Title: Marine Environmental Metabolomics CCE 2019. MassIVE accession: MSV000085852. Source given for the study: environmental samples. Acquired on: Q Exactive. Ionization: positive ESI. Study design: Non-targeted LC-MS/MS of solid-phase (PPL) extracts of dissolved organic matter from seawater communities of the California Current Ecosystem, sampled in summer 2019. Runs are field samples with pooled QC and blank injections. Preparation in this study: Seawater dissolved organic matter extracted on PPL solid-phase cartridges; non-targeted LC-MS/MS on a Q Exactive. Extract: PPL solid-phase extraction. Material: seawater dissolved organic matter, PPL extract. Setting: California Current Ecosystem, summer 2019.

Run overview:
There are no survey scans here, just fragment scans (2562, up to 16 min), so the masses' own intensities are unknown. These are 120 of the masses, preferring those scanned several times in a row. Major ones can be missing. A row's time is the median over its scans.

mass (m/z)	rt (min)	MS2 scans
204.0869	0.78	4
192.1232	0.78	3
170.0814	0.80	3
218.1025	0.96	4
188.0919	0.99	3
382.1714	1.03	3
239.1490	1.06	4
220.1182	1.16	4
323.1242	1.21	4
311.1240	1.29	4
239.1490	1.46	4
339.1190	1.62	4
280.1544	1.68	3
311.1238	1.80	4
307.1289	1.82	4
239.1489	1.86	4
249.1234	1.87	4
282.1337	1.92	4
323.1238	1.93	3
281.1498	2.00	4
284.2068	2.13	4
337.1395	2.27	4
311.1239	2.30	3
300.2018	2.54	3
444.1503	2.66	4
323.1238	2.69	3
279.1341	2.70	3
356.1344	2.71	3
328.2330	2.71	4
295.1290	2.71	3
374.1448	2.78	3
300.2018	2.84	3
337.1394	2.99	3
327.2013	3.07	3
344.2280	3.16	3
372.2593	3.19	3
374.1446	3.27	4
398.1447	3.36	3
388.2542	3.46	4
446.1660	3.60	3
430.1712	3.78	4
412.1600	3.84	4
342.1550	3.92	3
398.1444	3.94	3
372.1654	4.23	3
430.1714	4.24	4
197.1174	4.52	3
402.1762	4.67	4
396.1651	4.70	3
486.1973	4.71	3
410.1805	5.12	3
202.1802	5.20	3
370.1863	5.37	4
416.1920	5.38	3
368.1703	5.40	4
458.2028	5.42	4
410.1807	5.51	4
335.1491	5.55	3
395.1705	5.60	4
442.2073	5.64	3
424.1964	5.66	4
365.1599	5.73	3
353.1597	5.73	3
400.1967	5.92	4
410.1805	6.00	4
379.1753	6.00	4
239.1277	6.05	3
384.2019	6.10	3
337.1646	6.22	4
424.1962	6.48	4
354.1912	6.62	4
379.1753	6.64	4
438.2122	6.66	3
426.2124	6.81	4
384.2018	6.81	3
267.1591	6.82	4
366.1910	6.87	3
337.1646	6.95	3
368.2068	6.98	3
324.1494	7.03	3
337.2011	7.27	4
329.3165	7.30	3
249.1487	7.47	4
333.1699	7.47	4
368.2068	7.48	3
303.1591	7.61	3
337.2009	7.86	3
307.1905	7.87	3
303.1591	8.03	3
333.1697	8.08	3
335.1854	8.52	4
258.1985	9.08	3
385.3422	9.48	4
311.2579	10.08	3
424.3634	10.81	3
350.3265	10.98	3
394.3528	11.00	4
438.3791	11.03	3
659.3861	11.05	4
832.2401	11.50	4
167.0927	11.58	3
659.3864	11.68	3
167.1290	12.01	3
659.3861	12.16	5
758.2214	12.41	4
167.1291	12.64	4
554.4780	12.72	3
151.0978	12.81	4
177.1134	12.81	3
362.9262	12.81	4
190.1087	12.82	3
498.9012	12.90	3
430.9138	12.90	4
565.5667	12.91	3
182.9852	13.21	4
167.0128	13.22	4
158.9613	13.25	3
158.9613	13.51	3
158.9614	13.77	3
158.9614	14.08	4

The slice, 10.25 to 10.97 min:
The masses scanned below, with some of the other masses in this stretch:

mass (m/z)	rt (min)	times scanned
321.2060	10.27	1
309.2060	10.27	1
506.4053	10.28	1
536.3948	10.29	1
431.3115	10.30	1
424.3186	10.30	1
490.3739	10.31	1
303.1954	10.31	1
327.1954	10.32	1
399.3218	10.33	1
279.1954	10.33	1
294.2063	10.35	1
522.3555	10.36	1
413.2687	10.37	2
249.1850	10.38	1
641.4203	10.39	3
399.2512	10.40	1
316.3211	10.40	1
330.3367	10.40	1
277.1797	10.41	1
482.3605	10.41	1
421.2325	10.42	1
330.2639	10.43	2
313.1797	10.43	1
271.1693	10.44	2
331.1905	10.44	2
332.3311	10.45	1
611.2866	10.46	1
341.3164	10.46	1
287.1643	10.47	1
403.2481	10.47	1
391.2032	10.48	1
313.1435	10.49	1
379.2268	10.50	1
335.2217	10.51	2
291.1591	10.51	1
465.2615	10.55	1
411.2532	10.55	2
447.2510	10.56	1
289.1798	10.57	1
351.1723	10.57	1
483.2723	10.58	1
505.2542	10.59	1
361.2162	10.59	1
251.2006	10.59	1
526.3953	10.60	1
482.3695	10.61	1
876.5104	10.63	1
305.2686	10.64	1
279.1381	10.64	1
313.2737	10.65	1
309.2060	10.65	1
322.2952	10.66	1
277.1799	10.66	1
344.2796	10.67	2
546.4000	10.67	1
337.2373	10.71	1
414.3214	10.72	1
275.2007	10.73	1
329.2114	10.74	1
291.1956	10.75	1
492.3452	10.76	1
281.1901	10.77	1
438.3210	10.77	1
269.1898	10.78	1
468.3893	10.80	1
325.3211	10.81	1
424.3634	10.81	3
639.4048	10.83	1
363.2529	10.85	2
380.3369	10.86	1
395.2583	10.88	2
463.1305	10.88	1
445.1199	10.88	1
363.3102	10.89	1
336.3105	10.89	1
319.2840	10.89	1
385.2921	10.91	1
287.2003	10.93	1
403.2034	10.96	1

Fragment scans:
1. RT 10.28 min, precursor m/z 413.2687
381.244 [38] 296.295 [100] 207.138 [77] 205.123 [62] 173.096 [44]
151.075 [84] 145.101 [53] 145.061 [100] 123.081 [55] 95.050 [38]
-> Neutral losses: CH4O to 381.244. Fragments: 207.138 C13H19O2+, 205.123 C13H17O2+, 151.075 C9H11O2+, 123.081 C8H11O+. Ion formula probably C26H37O4+.

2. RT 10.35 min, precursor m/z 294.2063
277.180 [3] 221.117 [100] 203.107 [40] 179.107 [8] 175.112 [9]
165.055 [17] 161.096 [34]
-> Assigned product ions: 221.117 C13H17O3+, 175.112 C12H15O+, 165.055 C9H9O3+, 161.096 C11H13O+. Composition C17H28NO3+; not identified further. Likely class: Benzene and substituted derivatives.

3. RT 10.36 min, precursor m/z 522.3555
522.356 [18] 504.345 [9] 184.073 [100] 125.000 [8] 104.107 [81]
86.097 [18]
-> Peaks explained: 504.345 C26H51NO6P+, 184.073 C5H15NO4P+, 104.107 C5H14NO+, 86.097 C5H12N+. Lipid: LPC 18:1 (C26H52NO7P, [M+H]+).

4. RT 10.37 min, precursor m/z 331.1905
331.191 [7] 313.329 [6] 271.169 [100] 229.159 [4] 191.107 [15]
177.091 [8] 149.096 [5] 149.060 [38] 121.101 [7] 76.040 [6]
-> Neutral losses: C2H4O2 to 271.169. Fragments: 271.169 C18H23O2+, 191.107 C12H15O2+, 177.091 C11H13O2+, 149.060 C9H9O2+. C20H27O4+; most likely C20H26O4 as [M+H]+. No structure assigned.

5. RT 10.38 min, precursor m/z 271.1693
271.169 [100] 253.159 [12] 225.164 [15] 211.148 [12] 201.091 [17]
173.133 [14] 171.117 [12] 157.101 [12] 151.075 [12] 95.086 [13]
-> Fragments: 253.159 C18H21O+, 225.164 C17H21+, 201.091 C13H13O2+, 173.133 C13H17+, 157.101 C12H13+, 95.086 C7H11+. Composition C18H23O2+; not identified further.

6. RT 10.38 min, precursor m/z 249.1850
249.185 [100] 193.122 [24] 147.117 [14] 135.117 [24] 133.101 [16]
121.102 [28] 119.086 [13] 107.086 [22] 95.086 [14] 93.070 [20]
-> Composition C16H25O2+; not identified further. Possibly formed in the source.

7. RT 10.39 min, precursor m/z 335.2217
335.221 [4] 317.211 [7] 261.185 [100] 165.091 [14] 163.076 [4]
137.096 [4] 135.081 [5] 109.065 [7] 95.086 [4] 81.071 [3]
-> Assigned product ions: 317.211 C20H29O3+, 261.185 C17H25O2+, 165.091 C10H13O2+. Composition C20H31O4+; not identified further.

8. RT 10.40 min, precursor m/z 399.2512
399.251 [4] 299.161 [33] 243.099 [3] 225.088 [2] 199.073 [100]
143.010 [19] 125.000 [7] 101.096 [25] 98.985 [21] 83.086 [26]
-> Fragments: 199.073 C6H16O5P+, 101.096 C6H13O+, 83.086 C6H11+. C18H39O7P, seen as [M+H]+; assigned to Tri(butoxyethyl)phosphate, CCCCOCCOP(=O)(OCCOCCCC)OCCOCCCC. Likely class: Organic phosphoric acids and derivatives.
Possible structures for C18H39O7P [M+H]+ (probability): Tri(butoxyethyl)phosphate, CCCCOCCOP(=O)(OCCOCCCC)OCCOCCCC (0.90); other (0.10)

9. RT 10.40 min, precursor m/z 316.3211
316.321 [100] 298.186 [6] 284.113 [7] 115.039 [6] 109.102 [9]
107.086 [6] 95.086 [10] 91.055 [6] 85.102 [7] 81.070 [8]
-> Fragments: 109.102 C8H13+, 95.086 C7H11+, 81.070 C6H9+. Ion formula probably C19H42NO2+.

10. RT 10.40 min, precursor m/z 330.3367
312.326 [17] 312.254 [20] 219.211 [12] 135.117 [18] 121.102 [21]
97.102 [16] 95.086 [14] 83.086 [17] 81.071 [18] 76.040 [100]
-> Assigned ions: 312.326 C20H42NO+, 135.117 C10H15+, 83.086 C6H11+, 81.071 C6H9+. Composition C20H44NO2+; not identified further.

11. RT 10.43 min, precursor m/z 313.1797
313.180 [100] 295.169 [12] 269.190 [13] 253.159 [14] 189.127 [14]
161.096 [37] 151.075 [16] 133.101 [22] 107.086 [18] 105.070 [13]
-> Fragments: 189.127 C13H17O+, 161.096 C11H13O+, 151.075 C9H11O2+, 107.086 C8H11+. Composition C20H25O3+; not identified further.

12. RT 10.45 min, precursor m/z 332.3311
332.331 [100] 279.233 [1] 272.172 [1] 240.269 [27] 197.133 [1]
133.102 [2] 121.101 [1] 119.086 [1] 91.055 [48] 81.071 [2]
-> Fragments: 240.269 C16H34N+, 91.055 C7H7+. Benzyl-dimethyl-tetradecylammonium, CCCCCCCCCCCCCC[N+](C)(C)Cc1ccccc1 or a close isomer (C23H42N, [M]+). Likely class: Benzene and substituted derivatives.

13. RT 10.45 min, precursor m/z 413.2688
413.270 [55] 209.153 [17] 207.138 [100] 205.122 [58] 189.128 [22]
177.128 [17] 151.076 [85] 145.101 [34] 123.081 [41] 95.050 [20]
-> Fragment formulas: 207.138 C13H19O2+, 205.122 C13H17O2+, 189.128 C13H17O+, 151.076 C9H11O2+, 123.081 C8H11O+, 95.050 C6H7O+. Composition C26H37O4+; not identified further.

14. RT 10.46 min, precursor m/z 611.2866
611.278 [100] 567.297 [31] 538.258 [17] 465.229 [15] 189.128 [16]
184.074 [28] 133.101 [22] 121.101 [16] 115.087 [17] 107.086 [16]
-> Neutral losses: C6H10O4 to 465.229. By mass alone: 115.087 C5H11N2O+, 107.086 C8H11+. Candidate ion formulas, none certain: C35H39N4O6+, score 0.22.

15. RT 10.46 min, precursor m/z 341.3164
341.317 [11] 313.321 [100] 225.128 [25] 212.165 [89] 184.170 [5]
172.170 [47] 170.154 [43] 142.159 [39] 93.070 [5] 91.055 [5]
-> C20H41N2O2+; most likely C20H40N2O2 as [M+H]+. No structure assigned.

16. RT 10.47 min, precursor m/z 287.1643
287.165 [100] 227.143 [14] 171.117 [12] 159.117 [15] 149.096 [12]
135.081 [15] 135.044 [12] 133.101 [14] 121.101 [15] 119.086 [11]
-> Assigned ions: 159.117 C12H15+, 135.081 C9H11O+. Composition C18H23O3+; not identified further.

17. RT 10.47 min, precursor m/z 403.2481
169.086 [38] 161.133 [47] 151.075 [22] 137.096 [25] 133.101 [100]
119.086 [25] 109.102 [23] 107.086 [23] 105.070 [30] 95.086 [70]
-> Peaks explained: 169.086 C9H13O3+, 161.133 C12H17+, 137.096 C9H13O+, 119.086 C9H11+, 105.070 C8H9+, 95.086 C7H11+. Composition C24H35O5+; not identified further.

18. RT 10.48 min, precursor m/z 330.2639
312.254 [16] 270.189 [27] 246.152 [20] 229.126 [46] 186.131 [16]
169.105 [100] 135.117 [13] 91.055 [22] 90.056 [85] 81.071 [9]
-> Neutral losses: H2O to 312.254. Fragments: 312.254 C18H34NO3+, 135.117 C10H15+, 91.055 C7H7+, 81.071 C6H9+. Ion formula probably C18H36NO4+. Some main peaks are unassigned, so the spectrum may be mixed.

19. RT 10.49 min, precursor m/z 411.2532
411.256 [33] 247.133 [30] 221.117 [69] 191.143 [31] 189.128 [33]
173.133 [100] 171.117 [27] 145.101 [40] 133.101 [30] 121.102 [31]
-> Fragments: 221.117 C13H17O3+, 191.143 C13H19O+, 189.128 C13H17O+, 173.133 C13H17+. Composition C26H35O4+; not identified further.

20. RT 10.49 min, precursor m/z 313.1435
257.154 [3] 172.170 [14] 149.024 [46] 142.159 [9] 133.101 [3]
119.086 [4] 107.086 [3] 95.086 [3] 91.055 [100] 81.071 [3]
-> Fragment formulas: 149.024 C8H5O3+, 91.055 C7H7+. Likely Benzyl butyl phthalate, CCCCOC(=O)c1ccccc1C(=O)OCc1ccccc1 or a close isomer (C19H20O4, [M+H]+). Likely class: Benzene and substituted derivatives.

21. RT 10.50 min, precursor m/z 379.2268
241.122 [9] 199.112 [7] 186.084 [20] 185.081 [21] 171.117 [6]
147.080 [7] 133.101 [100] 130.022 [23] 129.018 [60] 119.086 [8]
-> Fragment formulas: 199.112 C14H15O+, 147.080 C10H11O+, 119.086 C9H11+. Ion formula probably C25H31O3+. Some main peaks are unassigned, so the spectrum may be mixed.

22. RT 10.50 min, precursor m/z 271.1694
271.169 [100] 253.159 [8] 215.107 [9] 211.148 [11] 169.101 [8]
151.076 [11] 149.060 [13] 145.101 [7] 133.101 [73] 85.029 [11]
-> Assigned ions: 211.148 C16H19+, 149.060 C9H9O2+. Composition C18H23O2+; not identified further.

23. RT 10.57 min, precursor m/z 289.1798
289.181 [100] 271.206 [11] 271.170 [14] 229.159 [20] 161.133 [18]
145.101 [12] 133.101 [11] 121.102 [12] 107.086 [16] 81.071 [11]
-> Fragment formulas: 271.170 C18H23O2+, 229.159 C16H21O+, 161.133 C12H17+, 107.086 C8H11+. Composition C18H25O3+; not identified further.

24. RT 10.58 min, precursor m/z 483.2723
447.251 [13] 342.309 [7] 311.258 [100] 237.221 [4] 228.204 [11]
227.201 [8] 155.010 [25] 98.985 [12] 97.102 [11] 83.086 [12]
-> Fragment formulas: 311.258 C19H35O3+, 155.010 C3H8O5P+. C22H44O9P+; most likely C22H43O9P as [M+H]+. No structure assigned. Likely class: Glycerophospholipids.

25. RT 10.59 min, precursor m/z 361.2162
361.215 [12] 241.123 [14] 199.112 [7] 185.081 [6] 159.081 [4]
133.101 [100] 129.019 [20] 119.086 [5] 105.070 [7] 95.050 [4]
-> Ion formula probably C25H29O2+. Another ion of the same compound would help confirm this.

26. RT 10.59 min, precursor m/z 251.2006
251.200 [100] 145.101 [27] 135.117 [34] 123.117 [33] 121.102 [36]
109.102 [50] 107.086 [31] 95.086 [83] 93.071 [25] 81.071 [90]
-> Assigned product ions: 95.086 C7H11+, 81.071 C6H9+. Composition C16H27O2+; not identified further.

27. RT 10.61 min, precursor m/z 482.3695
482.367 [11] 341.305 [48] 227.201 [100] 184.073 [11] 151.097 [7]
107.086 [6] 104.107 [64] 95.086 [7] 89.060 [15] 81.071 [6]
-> Fragment formulas: 341.305 C21H41O3+, 227.201 C14H27O2+, 89.060 C4H9O2+. Composition C24H52NO8+; not identified further. Likely class: Fatty Acyls.

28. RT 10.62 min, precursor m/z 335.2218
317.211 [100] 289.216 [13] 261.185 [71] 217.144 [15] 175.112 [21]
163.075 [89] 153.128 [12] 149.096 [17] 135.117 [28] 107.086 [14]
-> Assigned ions: 317.211 C20H29O3+, 261.185 C17H25O2+, 163.075 C10H11O2+. Composition C20H31O4+; not identified further.

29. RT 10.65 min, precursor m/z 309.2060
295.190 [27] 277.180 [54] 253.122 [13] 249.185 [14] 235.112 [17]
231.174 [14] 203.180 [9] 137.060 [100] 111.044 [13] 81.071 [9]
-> Neutral losses: CH4O to 277.180, C2H4O2 to 249.185. Assigned product ions: 295.190 C17H27O4+, 277.180 C17H25O3+, 137.060 C8H9O2+. C18H29O4+; most likely C18H28O4 as [M+H]+. No structure assigned.

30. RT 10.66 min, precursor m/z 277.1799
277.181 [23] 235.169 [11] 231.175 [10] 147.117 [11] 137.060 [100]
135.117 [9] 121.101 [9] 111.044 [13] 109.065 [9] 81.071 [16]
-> Assigned ions: 231.175 C16H23O+, 147.117 C11H15+, 137.060 C8H9O2+, 111.044 C6H7O2+, 109.065 C7H9O+, 81.071 C6H9+. Composition C17H25O3+; not identified further.

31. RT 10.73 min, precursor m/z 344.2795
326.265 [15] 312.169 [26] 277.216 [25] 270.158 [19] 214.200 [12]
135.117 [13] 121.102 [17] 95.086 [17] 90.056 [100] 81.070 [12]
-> Assigned product ions: 277.216 C18H29O2+, 90.056 C3H8NO2+. Composition C19H38NO4+; not identified further.

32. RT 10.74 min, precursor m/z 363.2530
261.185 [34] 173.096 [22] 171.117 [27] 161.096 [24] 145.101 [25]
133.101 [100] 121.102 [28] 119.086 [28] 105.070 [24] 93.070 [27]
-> Assigned ions: 261.185 C17H25O2+, 171.117 C13H15+, 161.096 C11H13O+, 119.086 C9H11+, 105.070 C8H9+, 93.070 C7H9+. C22H35O4+; most likely C22H34O4 as [M+H]+. No structure assigned.

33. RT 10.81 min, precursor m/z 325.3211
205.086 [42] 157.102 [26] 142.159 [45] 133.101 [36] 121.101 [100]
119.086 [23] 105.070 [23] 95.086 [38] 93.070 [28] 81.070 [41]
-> Composition C20H41N2O+; not identified further. A better scan would help confirm this.

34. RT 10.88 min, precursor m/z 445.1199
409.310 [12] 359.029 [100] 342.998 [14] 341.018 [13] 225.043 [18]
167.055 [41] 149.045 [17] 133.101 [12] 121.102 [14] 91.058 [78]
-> Likely siloxane background ion.

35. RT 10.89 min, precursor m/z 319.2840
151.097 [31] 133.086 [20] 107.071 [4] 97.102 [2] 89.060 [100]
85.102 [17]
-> Fragment formulas: 151.097 C6H15O4+, 107.071 C4H11O3+, 97.102 C7H13+, 85.102 C6H13+. Triethylene Glycol Monododecyl Ether, C18H38O4, [M+H]+, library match (level 2). SMILES CCCCCCCCCCCCOCCOCCOCCO Chain, branch and double-bond positions are not determined.

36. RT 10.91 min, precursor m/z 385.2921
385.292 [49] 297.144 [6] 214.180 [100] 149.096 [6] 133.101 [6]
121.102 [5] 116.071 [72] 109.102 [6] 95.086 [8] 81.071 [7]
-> Composition C20H42NaO5+; not identified further. Another ion of the same compound would help confirm this. Some main peaks are unassigned, so the spectrum may be mixed.

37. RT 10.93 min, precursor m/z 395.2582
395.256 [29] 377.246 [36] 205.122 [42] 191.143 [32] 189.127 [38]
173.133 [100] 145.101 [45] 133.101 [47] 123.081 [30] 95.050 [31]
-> Assigned ions: 205.122 C13H17O2+, 191.143 C13H19O+, 189.127 C13H17O+, 173.133 C13H17+, 123.081 C8H11O+, 95.050 C6H7O+. Ion formula probably C26H35O3+.

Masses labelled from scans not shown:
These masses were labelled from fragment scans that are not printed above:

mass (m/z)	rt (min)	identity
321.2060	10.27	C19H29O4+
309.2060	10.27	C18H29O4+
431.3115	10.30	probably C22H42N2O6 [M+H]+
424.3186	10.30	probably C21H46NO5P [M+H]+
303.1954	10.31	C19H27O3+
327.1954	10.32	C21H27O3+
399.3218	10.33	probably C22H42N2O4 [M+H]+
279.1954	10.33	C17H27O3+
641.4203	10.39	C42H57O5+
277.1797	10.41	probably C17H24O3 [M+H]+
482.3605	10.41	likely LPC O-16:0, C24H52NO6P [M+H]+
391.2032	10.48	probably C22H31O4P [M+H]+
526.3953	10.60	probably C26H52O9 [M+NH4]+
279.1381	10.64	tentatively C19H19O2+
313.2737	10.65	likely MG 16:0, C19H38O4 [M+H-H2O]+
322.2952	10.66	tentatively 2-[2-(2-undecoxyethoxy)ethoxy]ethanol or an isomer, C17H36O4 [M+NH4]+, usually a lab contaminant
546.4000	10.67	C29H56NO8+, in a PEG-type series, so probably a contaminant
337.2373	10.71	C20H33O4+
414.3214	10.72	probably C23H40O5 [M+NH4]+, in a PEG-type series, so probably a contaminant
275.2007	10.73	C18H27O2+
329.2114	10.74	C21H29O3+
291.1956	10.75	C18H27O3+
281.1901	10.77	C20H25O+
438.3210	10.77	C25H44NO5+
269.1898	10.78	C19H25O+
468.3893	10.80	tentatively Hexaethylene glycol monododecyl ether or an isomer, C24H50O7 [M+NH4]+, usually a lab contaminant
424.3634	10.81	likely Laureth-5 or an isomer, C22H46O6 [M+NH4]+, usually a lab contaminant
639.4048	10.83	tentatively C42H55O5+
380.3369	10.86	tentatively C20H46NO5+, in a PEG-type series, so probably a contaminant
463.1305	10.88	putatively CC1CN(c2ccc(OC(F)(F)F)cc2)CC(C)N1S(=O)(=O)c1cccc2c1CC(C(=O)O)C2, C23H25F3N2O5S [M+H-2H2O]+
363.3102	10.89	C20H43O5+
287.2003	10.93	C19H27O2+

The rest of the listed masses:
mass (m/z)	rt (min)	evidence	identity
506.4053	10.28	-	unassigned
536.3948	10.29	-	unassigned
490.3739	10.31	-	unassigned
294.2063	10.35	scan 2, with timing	probably [M+NH4]+ of the molecule that gives 277.1797 (C17H24O3)
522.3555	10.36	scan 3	LPC 18:1, C26H52NO7P [M+H]+
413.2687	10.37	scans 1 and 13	tentatively C26H37O4+
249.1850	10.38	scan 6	C16H25O2+
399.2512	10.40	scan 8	Tri(butoxyethyl)phosphate, C18H39O7P [M+H]+, usually a lab contaminant
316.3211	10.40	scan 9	tentatively C19H42NO2+
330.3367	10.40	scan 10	C20H44NO2+
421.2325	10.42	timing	probably [M+Na]+ of the molecule that gives 399.2512 (Tri(butoxyethyl)phosphate), usually a lab contaminant
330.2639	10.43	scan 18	tentatively C18H36NO4+ (the spectrum may be mixed)
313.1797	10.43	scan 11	C20H25O3+
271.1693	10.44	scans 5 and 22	C18H23O2+
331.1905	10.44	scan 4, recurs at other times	probably C20H26O4 [M+H]+ (perhaps background, or a peak's tail)
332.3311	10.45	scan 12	Benzyl-dimethyl-tetradecylammonium or an isomer, C23H42N [M]+, usually a lab contaminant
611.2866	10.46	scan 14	unassigned
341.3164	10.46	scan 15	probably C20H40N2O2 [M+H]+
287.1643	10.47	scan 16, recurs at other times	C18H23O3+ (perhaps background, or a peak's tail)
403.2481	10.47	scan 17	C24H35O5+
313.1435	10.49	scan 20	likely Benzyl butyl phthalate or an isomer, C19H20O4 [M+H]+, usually a lab contaminant
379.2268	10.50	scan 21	tentatively C25H31O3+ (the spectrum may be mixed)
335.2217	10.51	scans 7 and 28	C20H31O4+
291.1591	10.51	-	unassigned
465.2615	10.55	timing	probably [M+H-H2O]+ of the molecule that gives 483.2723 (C22H43O9P)
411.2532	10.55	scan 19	C26H35O4+
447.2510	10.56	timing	probably [M+H-2H2O]+ of the molecule that gives 483.2723 (C22H43O9P)
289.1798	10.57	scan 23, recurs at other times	C18H25O3+ (perhaps background, or a peak's tail)
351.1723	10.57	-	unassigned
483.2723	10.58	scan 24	probably C22H43O9P [M+H]+
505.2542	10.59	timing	probably [M+Na]+ of the molecule that gives 483.2723 (C22H43O9P)
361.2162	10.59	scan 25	tentatively C25H29O2+
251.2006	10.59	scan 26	C16H27O2+
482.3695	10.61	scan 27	C24H52NO8+
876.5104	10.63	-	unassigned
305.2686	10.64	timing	probably [M+H]+ of the molecule that gives 322.2952 (tentatively 2-[2-(2-undecoxyethoxy)ethoxy]ethanol or an isomer), usually a lab contaminant
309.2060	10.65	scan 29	probably C18H28O4 [M+H]+
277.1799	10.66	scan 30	C17H25O3+
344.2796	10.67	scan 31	C19H38NO4+
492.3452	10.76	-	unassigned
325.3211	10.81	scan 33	probably C20H41N2O+
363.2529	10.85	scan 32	probably C22H34O4 [M+H]+
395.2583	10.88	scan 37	tentatively C26H35O3+
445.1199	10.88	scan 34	probably a siloxane background ion
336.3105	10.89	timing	probably [M+NH4]+ of the molecule that gives 319.2840 (putatively Triethylene Glycol Monododecyl Ether or an isomer), usually a lab contaminant
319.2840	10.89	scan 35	putatively Triethylene Glycol Monododecyl Ether or an isomer, C18H38O4 [M+H]+, usually a lab contaminant
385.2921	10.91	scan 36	probably C20H42NaO5+ (the spectrum may be mixed)
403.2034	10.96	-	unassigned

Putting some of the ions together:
- At 10.40 min, 2 masses probably come from one molecule, Tri(butoxyethyl)phosphate (C18H39O7P), usually a lab contaminant: 399.2512 [M+H]+ and 421.2325 [M+Na]+.
- At 10.41 min, 2 masses probably come from one molecule, C17H24O3: 277.1797 [M+H]+ and 294.2063 [M+NH4]+.
- At 10.58 min, 4 masses probably come from one molecule, C22H43O9P: 483.2723 [M+H]+, 505.2542 [M+Na]+, 465.2615 [M+H-H2O]+ and 447.2510 [M+H-2H2O]+.
- At 10.66 min, 2 masses probably come from one molecule, tentatively 2-[2-(2-undecoxyethoxy)ethoxy]ethanol or an isomer (C17H36O4), usually a lab contaminant: 322.2952 [M+NH4]+ and 305.2686 [M+H]+.
- At 10.89 min, 2 masses probably come from one molecule, putatively Triethylene Glycol Monododecyl Ether or an isomer (C18H38O4), usually a lab contaminant: 319.2840 [M+H]+ and 336.3105 [M+NH4]+.